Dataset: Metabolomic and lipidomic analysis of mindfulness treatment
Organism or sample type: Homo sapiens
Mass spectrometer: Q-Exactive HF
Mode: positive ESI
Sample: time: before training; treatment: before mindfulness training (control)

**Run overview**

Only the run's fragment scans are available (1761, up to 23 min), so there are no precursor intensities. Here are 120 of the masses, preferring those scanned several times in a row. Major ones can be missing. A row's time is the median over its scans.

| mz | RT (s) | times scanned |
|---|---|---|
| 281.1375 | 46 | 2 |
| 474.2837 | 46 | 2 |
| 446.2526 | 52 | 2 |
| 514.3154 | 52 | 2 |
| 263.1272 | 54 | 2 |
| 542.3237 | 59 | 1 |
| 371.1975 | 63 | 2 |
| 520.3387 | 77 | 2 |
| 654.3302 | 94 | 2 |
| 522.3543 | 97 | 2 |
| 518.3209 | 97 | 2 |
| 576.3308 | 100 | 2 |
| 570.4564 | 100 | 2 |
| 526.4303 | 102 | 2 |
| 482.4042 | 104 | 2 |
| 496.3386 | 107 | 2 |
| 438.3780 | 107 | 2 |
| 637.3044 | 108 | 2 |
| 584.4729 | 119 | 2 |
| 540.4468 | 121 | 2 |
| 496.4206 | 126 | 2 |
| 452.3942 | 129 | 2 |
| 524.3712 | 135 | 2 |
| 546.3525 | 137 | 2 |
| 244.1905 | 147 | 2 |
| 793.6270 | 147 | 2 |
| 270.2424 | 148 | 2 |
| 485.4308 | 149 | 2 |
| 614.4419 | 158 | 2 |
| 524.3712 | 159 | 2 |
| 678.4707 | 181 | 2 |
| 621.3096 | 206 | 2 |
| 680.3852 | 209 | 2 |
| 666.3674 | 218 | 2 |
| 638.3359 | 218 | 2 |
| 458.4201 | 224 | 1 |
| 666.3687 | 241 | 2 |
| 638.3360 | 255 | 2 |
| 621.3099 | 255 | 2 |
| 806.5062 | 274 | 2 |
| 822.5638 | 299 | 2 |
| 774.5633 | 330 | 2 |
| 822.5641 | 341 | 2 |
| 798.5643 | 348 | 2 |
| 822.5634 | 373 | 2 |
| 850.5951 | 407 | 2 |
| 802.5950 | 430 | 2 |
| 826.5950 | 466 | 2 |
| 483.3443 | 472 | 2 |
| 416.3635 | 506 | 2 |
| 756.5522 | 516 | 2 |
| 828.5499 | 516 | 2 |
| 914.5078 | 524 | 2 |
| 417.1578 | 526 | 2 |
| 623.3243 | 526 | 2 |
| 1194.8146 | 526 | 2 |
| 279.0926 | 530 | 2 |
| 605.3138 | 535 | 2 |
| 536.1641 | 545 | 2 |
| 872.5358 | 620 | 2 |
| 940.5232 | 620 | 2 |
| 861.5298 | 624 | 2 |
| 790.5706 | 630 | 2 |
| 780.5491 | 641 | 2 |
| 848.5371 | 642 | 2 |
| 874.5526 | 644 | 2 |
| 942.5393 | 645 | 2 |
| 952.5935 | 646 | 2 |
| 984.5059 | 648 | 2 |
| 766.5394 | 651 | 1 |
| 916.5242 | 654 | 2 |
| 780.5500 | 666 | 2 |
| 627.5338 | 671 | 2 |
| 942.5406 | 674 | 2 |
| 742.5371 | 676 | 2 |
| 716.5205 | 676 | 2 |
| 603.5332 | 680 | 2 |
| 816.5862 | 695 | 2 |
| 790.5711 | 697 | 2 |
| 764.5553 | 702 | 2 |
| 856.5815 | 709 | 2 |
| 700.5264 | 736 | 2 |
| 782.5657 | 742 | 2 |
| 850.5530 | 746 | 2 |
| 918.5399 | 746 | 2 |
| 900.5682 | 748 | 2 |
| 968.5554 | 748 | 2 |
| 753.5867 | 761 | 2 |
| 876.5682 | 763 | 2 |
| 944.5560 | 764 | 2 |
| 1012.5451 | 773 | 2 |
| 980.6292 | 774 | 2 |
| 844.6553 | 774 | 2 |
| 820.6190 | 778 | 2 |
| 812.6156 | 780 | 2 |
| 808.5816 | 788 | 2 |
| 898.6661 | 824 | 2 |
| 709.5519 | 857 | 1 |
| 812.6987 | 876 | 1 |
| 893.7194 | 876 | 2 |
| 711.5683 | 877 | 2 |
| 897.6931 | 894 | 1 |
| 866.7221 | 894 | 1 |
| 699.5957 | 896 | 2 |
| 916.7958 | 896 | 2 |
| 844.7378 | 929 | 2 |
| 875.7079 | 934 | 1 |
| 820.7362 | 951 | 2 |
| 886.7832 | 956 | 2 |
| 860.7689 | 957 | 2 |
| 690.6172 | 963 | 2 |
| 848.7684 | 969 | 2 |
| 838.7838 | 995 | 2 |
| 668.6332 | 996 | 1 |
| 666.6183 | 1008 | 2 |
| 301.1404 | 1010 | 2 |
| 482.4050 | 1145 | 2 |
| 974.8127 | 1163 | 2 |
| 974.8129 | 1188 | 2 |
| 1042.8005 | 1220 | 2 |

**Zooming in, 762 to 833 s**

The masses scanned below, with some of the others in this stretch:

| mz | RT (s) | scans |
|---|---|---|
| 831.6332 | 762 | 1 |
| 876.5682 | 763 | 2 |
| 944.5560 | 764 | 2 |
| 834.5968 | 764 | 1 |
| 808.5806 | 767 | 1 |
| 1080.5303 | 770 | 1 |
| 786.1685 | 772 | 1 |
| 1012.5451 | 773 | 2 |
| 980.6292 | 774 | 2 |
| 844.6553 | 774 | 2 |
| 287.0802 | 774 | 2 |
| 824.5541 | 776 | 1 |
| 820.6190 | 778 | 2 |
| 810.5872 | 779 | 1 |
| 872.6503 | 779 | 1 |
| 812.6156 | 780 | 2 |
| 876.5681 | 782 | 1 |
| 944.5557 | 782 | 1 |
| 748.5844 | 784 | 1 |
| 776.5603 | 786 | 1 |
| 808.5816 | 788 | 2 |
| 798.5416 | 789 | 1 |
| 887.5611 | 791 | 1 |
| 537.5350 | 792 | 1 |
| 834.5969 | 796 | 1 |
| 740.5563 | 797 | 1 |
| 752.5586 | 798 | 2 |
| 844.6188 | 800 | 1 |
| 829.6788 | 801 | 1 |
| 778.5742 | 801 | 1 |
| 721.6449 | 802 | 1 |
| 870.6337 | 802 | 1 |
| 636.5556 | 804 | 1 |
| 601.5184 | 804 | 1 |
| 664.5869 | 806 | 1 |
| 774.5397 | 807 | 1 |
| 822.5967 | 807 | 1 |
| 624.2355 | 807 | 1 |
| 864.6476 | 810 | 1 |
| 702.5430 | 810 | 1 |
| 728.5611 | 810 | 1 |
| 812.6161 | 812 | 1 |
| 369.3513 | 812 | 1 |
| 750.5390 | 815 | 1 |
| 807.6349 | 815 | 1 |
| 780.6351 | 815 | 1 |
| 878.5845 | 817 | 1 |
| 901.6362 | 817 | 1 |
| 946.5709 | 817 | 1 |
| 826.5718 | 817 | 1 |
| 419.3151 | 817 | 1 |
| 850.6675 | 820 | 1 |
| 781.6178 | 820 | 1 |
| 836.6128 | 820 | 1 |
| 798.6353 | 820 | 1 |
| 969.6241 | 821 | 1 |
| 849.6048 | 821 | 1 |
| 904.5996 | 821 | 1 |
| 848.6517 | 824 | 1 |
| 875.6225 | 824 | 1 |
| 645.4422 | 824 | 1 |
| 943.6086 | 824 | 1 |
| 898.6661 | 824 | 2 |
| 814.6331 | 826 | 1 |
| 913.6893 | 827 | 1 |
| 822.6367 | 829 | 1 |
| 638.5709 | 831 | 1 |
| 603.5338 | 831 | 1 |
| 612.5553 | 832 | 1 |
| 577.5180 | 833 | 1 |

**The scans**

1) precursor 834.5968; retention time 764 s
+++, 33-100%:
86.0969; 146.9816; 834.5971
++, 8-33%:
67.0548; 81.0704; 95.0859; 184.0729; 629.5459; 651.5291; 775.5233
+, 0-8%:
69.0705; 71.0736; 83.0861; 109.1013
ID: C46H86NNaO8P+; most likely C46H86NO8P as [M+Na]+. No structure assigned. Confidence 0.83. Likely class: Glycerophospholipids.
Assigned peaks: m/z 67.0548 C5H7+ | m/z 69.0705 C5H9+ | m/z 81.0704 C6H9+ | m/z 86.0969 C5H12N+ | m/z 95.0859 C7H11+ | m/z 146.9816 C2H5NaO4P+ | m/z 775.5233 C43H77NaO8P+ (C3H9N lost) | m/z 834.5971 precursor

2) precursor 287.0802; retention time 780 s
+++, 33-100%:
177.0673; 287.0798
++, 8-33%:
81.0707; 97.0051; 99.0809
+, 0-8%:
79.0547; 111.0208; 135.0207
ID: [M+H]+ of C9H20O6P2; a weak lead is CCC1(COP(C)(=O)OC)COP(C)(=O)OC1 or something close to it. Confidence 0.53. Likely class: Organooxygen compounds.
Assigned peaks: m/z 81.0707 C6H9+ | m/z 97.0051 CH6O3P+ | m/z 99.0809 C6H11O+ | m/z 111.0208 C2H8O3P+ | m/z 177.0673 C7H14O3P+ | m/z 287.0798 precursor
Ranked candidates for C9H20O6P2 [M+H]+: CCC1(COP(C)(=O)OC)COP(C)(=O)OC1 0.46 | not listed 0.54

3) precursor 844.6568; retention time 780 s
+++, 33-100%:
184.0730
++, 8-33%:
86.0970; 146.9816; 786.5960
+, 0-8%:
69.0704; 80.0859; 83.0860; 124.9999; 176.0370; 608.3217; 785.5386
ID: Small ions: 86.0970 C5H12N+, 69.0704 C5H9+. No formula scored well. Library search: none.

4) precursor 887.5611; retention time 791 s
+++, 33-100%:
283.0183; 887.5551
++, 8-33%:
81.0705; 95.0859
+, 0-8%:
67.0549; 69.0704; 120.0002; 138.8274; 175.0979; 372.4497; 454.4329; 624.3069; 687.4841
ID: Likely the lipid PI 36:1 (C45H85O13P, [M+Na]+). Confidence 0.73.
Assigned peaks: m/z 67.0549 C5H7+ | m/z 69.0704 C5H9+ | m/z 81.0705 C6H9+ | m/z 95.0859 C7H11+ | m/z 175.0979 C8H15O4+ | m/z 283.0183 C6H13NaO9P+ | m/z 887.5551 precursor

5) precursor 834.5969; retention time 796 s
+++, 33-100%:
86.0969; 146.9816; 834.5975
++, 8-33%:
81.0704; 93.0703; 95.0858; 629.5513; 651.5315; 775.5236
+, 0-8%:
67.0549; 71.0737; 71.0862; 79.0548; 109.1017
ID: The ion is C46H86NNaO8P+. Confidence 0.90. Likely class: Glycerophospholipids.
Assigned peaks: m/z 67.0549 C5H7+ | m/z 71.0862 C5H11+ | m/z 79.0548 C6H7+ | m/z 81.0704 C6H9+ | m/z 86.0969 C5H12N+ | m/z 93.0703 C7H9+ | m/z 95.0858 C7H11+ | m/z 109.1017 C8H13+ | m/z 146.9816 C2H5NaO4P+ | m/z 775.5236 C43H77NaO8P+ (C3H9N lost) | m/z 834.5975 precursor

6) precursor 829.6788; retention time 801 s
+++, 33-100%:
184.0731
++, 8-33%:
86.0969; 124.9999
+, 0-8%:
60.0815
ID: Ion formula probably C47H94N2O7P+. Confidence 0.64.
Assigned peaks: m/z 86.0969 C5H12N+ | m/z 124.9999 C2H6O4P+ | m/z 184.0731 C5H15NO4P+

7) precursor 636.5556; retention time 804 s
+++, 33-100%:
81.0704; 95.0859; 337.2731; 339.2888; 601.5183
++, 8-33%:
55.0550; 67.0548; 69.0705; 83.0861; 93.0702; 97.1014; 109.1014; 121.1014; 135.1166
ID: Level 3: DG 18:1_18:2 | C39H70O5 | [M+NH4]+.
Assigned peaks: m/z 55.0550 C4H7+ | m/z 67.0548 C5H7+ | m/z 69.0705 C5H9+ | m/z 81.0704 C6H9+ | m/z 83.0861 C6H11+ | m/z 93.0702 C7H9+ | m/z 95.0859 C7H11+ | m/z 97.1014 C7H13+ | m/z 109.1014 C8H13+ | m/z 121.1014 C9H13+ | m/z 135.1166 C10H15+ | m/z 337.2731 C21H37O3+ | m/z 339.2888 C21H39O3+ | m/z 601.5183 C39H69O4+ (H2O + NH3 lost)

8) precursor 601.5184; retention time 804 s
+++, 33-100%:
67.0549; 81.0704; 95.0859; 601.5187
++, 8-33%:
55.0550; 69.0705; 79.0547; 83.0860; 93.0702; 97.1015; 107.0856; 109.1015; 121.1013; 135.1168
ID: Appears at about the same time as scan 7, and the two masses fit one molecule, C39H70O5, as [M+NH4]+ there and [M+H-H2O]+ here. That would make the ion C39H69O4+.
Assigned peaks: m/z 55.0550 C4H7+ | m/z 67.0549 C5H7+ | m/z 69.0705 C5H9+ | m/z 79.0547 C6H7+ | m/z 81.0704 C6H9+ | m/z 83.0860 C6H11+ | m/z 93.0702 C7H9+ | m/z 95.0859 C7H11+ | m/z 97.1015 C7H13+ | m/z 107.0856 C8H11+ | m/z 109.1015 C8H13+ | m/z 121.1013 C9H13+ | m/z 135.1168 C10H15+ | m/z 601.5187 precursor

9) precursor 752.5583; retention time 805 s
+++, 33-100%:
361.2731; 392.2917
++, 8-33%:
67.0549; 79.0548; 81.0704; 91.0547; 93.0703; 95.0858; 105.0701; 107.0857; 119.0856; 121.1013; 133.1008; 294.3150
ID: Level 3: C43H78NO7P | [M+H]+ | PE O-38:5 or isomer. Compound class: ether phosphatidylethanolamine.
Assigned peaks: m/z 91.0547 C7H7+ | m/z 93.0703 C7H9+ | m/z 95.0858 C7H11+ | m/z 105.0701 C8H9+ | m/z 107.0857 C8H11+ | m/z 119.0856 C9H11+ | m/z 121.1013 C9H13+ | m/z 133.1008 C10H13+ | m/z 294.3150 C20H40N+ | m/z 361.2731 C23H37O3+ | m/z 392.2917 C20H43NO4P+

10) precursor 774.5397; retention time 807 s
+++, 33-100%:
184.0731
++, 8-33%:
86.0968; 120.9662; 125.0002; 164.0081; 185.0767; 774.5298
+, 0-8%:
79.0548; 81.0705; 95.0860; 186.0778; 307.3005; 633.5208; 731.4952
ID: The ion is C43H78NNaO7P+. Confidence 0.97. Likely class: Glycerophospholipids. This ion alone may not settle the call.
Assigned peaks: m/z 79.0548 C6H7+ | m/z 81.0705 C6H9+ | m/z 86.0968 C5H12N+ | m/z 95.0860 C7H11+ | m/z 164.0081 C2H8NNaO4P+ | m/z 307.3005 C21H39O+ | m/z 633.5208 C41H70NaO3+

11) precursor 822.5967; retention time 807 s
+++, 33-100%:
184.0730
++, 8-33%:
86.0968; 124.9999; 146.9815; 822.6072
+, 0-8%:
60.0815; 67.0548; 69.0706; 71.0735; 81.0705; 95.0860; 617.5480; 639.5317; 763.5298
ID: The ion is C45H86NNaO8P+. Confidence 0.96. Likely class: Glycerophospholipids. This ion alone may not settle the call.
Assigned peaks: m/z 67.0548 C5H7+ | m/z 81.0705 C6H9+ | m/z 86.0968 C5H12N+ | m/z 95.0860 C7H11+ | m/z 146.9815 C2H5NaO4P+ | m/z 763.5298 C42H77NaO8P+ (C3H9N lost) | m/z 822.6072 precursor

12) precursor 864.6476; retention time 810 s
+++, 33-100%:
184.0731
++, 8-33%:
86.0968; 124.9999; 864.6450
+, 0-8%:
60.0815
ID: C50H91NO8P+; most likely C50H90NO8P as [M+H]+. No structure assigned. Confidence 1.00. Likely class: Glycerophospholipids.
Assigned peaks: m/z 86.0968 C5H12N+ | m/z 124.9999 C2H6O4P+ | m/z 184.0731 C5H15NO4P+ | m/z 864.6450 precursor

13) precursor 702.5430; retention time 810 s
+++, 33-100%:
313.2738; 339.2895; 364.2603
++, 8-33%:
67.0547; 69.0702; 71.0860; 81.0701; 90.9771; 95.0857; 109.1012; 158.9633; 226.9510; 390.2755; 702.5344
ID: The ion is C39H77NO7P+. Confidence 1.00. Likely class: Glycerophospholipids.
Assigned peaks: m/z 67.0547 C5H7+ | m/z 69.0702 C5H9+ | m/z 71.0860 C5H11+ | m/z 81.0701 C6H9+ | m/z 95.0857 C7H11+ | m/z 109.1012 C8H13+ | m/z 313.2738 C19H37O3+ | m/z 339.2895 C21H39O3+ | m/z 364.2603 C18H39NO4P+

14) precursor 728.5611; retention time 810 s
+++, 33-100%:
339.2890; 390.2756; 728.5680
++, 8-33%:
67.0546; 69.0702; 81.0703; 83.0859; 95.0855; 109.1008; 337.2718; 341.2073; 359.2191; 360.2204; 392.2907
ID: Small ions: 109.1008 C8H13+, 95.0855 C7H11+, 83.0859 C6H11+, 81.0703 C6H9+, 69.0702 C5H9+, 67.0546 C5H7+. No formula scored well. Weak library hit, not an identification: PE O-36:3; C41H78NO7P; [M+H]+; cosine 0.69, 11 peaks. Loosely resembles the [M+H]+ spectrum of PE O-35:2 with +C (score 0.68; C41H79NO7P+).

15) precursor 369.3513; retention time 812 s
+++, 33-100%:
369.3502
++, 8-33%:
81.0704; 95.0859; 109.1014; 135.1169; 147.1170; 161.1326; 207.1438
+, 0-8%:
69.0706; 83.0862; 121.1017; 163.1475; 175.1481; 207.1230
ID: Small ions: 161.1326 C12H17+, 147.1170 C11H15+, 135.1169 C10H15+, 121.1017 C9H13+, 109.1014 C8H13+, 95.0859 C7H11+, 83.0862 C6H11+, 81.0704 C6H9+, 69.0706 C5H9+. No formula scored well. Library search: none.

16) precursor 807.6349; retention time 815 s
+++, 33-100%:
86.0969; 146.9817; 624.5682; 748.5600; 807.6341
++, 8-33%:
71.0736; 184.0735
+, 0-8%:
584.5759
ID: Lipid SM 40:2;O2 (C45H89N2O6P, [M+Na]+); chains and positions are not fixed. Confidence 0.91.
Assigned peaks: m/z 86.0969 C5H12N+ | m/z 146.9817 C2H5NaO4P+ | m/z 624.5682 C40H75NNaO2+ | m/z 748.5600 C42H80NNaO6P+ (C3H9N lost) | m/z 807.6341 precursor

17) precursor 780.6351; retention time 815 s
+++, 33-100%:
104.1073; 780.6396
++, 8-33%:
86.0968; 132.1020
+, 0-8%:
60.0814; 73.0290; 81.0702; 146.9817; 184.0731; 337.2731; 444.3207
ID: C46H86NO8+; most likely C46H86NO8 as [M]+. No structure assigned. Confidence 0.89. Likely class: Glycerolipids.
Assigned peaks: m/z 60.0814 C3H10N+ | m/z 86.0968 C5H12N+ | m/z 104.1073 C5H14NO+ | m/z 132.1020 C6H14NO2+ | m/z 337.2731 C21H37O3+ | m/z 780.6396 precursor

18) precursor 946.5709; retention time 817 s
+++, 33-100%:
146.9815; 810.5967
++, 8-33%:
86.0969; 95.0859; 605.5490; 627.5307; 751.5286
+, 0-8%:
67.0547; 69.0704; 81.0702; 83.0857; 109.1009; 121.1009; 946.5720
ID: Small ions: 95.0859 C7H11+, 86.0969 C5H12N+, 81.0702 C6H9+. No formula scored well. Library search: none.

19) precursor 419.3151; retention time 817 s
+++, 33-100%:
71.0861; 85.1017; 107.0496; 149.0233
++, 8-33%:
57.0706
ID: [M+H]+ of C26H42O4; a weak lead is Maxacalcitol, C=C1C(=CC=C2CCCC3(C)C2CCC3C(C)OCCC(C)(C)O)CC(O)CC1O or something close to it. Confidence 0.57. Likely class: Benzene and substituted derivatives.
Assigned peaks: m/z 57.0706 C4H9+ | m/z 71.0861 C5H11+ | m/z 85.1017 C6H13+ | m/z 107.0496 C7H7O+ | m/z 149.0233 C8H5O3+
Ranked candidates for C26H42O4 [M+H]+: Maxacalcitol, C=C1C(=CC=C2CCCC3(C)C2CCC3C(C)OCCC(C)(C)O)CC(O)CC1O 0.44 | Diisononyl phthalate, CC(C)CCCCCCOC(=O)c1ccccc1C(=O)OCCCCCCC(C)C 0.08 | Bis(3,5,5-trimethylhexyl) phthalate, CC(CCOC(=O)c1ccccc1C(=O)OCCC(C)CC(C)(C)C)CC(C)(C)C 0.03 | not listed 0.45

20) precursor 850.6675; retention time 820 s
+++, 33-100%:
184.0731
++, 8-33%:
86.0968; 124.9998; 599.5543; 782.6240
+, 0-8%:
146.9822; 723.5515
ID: Likely the lipid PC O-42:5 (C50H92NO7P, [M+H]+). Confidence 0.86.
Assigned peaks: m/z 86.0968 C5H12N+ | m/z 124.9998 C2H6O4P+ | m/z 184.0731 C5H15NO4P+ | m/z 599.5543 C37H76O3P+ | m/z 782.6240 C49H85NO4P+

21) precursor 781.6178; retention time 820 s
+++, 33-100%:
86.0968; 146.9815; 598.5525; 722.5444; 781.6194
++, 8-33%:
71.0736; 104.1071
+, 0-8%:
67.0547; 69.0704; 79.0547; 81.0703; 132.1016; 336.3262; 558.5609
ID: The ion is C43H87N2NaO6P+. Confidence 0.97. Likely class: Sphingolipids.
Assigned peaks: m/z 86.0968 C5H12N+ | m/z 104.1071 C5H14NO+ | m/z 598.5525 C38H73NNaO2+ | m/z 722.5444 C40H78NNaO6P+ (C3H9N lost) | m/z 781.6194 precursor

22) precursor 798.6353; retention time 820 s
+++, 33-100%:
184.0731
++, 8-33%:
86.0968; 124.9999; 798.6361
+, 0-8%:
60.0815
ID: ether phosphatidylcholine; PC O-38:3; C46H88NO7P; [M+H]+.
Assigned peaks: m/z 86.0968 C5H12N+ | m/z 124.9999 C2H6O4P+ | m/z 184.0731 C5H15NO4P+ | m/z 798.6361 precursor

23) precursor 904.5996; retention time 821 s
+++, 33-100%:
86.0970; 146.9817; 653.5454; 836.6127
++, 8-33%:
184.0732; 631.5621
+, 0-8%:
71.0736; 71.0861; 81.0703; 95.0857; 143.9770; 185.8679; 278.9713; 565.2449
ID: Small ions: 95.0857 C7H11+, 86.0970 C5H12N+, 81.0703 C6H9+, 71.0861 C5H11+. No formula scored well. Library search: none.

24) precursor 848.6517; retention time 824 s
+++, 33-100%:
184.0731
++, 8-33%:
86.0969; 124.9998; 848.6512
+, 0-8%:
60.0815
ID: [M+H]+ of PC O-42:6, C50H90NO7P (rule-based lipid annotation).
Assigned peaks: m/z 86.0969 C5H12N+ | m/z 124.9998 C2H6O4P+ | m/z 184.0731 C5H15NO4P+ | m/z 848.6512 precursor

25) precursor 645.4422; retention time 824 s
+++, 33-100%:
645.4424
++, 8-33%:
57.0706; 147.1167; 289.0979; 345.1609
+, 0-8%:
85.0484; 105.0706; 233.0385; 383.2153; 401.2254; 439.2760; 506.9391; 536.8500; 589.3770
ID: The ion is C42H62O3P+. This ion alone may not settle the call. Confidence 0.95.
Assigned peaks: m/z 57.0706 C4H9+ | m/z 105.0706 C8H9+ | m/z 147.1167 C11H15+ | m/z 345.1609 C20H26O3P+ | m/z 401.2254 C24H34O3P+ | m/z 645.4424 precursor

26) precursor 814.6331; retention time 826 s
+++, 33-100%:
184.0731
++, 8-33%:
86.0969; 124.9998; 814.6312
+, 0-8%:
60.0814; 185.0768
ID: phosphatidylcholine; PC 38:2; C46H88NO8P; [M+H]+.
Assigned peaks: m/z 86.0969 C5H12N+ | m/z 124.9998 C2H6O4P+ | m/z 184.0731 C5H15NO4P+ | m/z 814.6312 precursor

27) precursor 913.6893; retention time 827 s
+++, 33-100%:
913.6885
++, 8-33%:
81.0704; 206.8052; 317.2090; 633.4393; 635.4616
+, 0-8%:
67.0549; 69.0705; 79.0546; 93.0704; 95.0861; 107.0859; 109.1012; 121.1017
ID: Small ions: 121.1017 C9H13+, 109.1012 C8H13+, 107.0859 C8H11+, 95.0861 C7H11+, 93.0704 C7H9+, 81.0704 C6H9+, 79.0546 C6H7+, 69.0705 C5H9+, 67.0549 C5H7+. No formula scored well. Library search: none.

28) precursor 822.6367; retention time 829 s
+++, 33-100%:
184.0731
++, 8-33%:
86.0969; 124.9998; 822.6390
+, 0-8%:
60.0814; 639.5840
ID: Level 3: PC O-40:5 | C48H88NO7P | [M+H]+.
Assigned peaks: m/z 86.0969 C5H12N+ | m/z 124.9998 C2H6O4P+ | m/z 184.0731 C5H15NO4P+ | m/z 822.6390 precursor

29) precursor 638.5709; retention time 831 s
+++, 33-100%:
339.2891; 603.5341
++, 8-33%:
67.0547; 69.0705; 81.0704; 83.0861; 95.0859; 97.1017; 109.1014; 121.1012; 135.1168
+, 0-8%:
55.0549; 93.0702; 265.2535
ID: Fragments are those of a diacylglycerol. Mass fits DG 18:1_18:1, C39H72O5, as [M+NH4]+.
Assigned peaks: m/z 55.0549 C4H7+ | m/z 67.0547 C5H7+ | m/z 69.0705 C5H9+ | m/z 81.0704 C6H9+ | m/z 83.0861 C6H11+ | m/z 93.0702 C7H9+ | m/z 95.0859 C7H11+ | m/z 97.1017 C7H13+ | m/z 109.1014 C8H13+ | m/z 121.1012 C9H13+ | m/z 135.1168 C10H15+ | m/z 265.2535 C18H33O+ | m/z 339.2891 C21H39O3+ | m/z 603.5341 C39H71O4+ (H2O + NH3 lost)

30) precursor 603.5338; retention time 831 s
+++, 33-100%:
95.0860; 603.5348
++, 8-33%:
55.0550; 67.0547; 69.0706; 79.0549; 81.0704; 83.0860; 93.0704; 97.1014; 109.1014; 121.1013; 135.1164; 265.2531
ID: Comes out with scan 29, and the two masses fit one molecule, C39H72O5, as [M+NH4]+ there and [M+H-H2O]+ here. So this ion is probably C39H71O4+.
Assigned peaks: m/z 55.0550 C4H7+ | m/z 67.0547 C5H7+ | m/z 69.0706 C5H9+ | m/z 79.0549 C6H7+ | m/z 81.0704 C6H9+ | m/z 83.0860 C6H11+ | m/z 93.0704 C7H9+ | m/z 95.0860 C7H11+ | m/z 97.1014 C7H13+ | m/z 109.1014 C8H13+ | m/z 121.1013 C9H13+ | m/z 135.1164 C10H15+ | m/z 265.2531 C18H33O+ | m/z 603.5348 precursor

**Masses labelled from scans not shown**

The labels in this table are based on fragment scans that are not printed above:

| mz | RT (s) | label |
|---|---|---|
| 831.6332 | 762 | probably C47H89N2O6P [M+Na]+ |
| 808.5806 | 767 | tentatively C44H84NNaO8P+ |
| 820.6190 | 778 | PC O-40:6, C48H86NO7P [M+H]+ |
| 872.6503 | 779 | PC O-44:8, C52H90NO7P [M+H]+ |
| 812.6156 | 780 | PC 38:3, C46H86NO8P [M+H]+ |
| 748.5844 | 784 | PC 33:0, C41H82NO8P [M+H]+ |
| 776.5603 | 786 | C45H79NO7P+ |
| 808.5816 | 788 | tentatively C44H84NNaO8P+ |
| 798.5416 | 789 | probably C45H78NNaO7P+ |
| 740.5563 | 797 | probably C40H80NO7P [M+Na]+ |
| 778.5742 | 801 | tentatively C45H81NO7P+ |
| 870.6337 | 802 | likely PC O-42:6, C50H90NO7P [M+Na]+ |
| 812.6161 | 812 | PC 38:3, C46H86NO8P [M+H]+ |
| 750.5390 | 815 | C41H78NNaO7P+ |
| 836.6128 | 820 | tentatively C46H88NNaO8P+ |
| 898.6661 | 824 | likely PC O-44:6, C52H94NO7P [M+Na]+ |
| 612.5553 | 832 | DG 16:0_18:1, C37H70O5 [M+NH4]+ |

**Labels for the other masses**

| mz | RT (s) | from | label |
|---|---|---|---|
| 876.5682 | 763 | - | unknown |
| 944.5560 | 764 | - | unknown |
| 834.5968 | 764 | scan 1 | probably C46H86NO8P [M+Na]+ |
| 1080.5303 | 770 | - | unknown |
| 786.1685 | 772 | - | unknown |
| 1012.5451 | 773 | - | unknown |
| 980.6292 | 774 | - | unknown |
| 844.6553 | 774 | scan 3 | unknown |
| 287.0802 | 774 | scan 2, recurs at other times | tentatively CCC1(COP(C)(=O)OC)COP(C)(=O)OC1 or an isomer, C9H20O6P2 [M+H]+, usually a lab contaminant (perhaps background, or a peak's tail) |
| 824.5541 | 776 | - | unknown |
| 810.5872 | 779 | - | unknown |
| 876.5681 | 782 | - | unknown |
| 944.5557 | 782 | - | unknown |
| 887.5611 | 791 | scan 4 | likely PI 36:1, C45H85O13P [M+Na]+ |
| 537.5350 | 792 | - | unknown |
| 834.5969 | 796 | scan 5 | C46H86NNaO8P+ |
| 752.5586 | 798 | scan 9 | tentatively PE O-38:5 or an isomer, C43H78NO7P [M+H]+ |
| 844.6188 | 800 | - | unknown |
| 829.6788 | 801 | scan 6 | tentatively C47H94N2O7P+ |
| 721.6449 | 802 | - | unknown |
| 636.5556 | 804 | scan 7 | DG 18:1_18:2, C39H70O5 [M+NH4]+ |
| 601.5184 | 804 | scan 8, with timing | probably [M+H-H2O]+ of the molecule that gives 636.5556 (DG 18:1_18:2) |
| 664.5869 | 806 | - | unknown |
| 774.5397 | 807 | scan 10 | probably C43H78NNaO7P+ |
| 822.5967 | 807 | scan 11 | probably C45H86NNaO8P+ |
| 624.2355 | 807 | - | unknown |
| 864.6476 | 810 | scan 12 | probably C50H90NO8P [M+H]+ |
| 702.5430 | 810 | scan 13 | C39H77NO7P+ |
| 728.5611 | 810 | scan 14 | unknown |
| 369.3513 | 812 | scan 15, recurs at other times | unknown (perhaps background, or a peak's tail) |
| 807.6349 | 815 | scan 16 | SM 40:2;O2, C45H89N2O6P [M+Na]+ |
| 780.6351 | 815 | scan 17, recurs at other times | probably C46H86NO8 [M]+ (perhaps background, or a peak's tail) |
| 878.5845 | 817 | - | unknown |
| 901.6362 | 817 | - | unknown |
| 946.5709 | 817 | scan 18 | unknown |
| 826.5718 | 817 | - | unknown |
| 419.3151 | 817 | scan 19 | tentatively Maxacalcitol or an isomer, C26H42O4 [M+H]+ |
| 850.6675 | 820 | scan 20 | likely PC O-42:5, C50H92NO7P [M+H]+ |
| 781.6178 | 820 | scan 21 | C43H87N2NaO6P+ |
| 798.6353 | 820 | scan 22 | PC O-38:3, C46H88NO7P [M+H]+ |
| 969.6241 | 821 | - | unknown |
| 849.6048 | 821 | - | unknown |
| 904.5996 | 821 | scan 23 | unknown |
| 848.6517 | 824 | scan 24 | PC O-42:6, C50H90NO7P [M+H]+ |
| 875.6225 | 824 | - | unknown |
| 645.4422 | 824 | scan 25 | probably C42H62O3P+ |
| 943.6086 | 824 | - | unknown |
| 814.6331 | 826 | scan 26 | PC 38:2, C46H88NO8P [M+H]+ |
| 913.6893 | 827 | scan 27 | unknown |
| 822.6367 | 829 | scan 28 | PC O-40:5, C48H88NO7P [M+H]+ |
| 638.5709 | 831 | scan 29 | DG 18:1_18:1, C39H72O5 [M+NH4]+ |
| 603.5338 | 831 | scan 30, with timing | probably [M+H-H2O]+ of the molecule that gives 638.5709 (DG 18:1_18:1) |
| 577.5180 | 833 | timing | probably [M+H-H2O]+ of the molecule that gives 612.5553 (DG 16:0_18:1) |

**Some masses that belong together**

- At 804 s, 2 masses probably come from one molecule, DG 18:1_18:2 (C39H70O5): 636.5556 [M+NH4]+ and 601.5184 [M+H-H2O]+.
- At 831 s, 2 masses probably come from one molecule, DG 18:1_18:1 (C39H72O5): 638.5709 [M+NH4]+ and 603.5338 [M+H-H2O]+.
- At 832 s, 2 masses probably come from one molecule, DG 16:0_18:1 (C37H70O5): 612.5553 [M+NH4]+ and 577.5180 [M+H-H2O]+.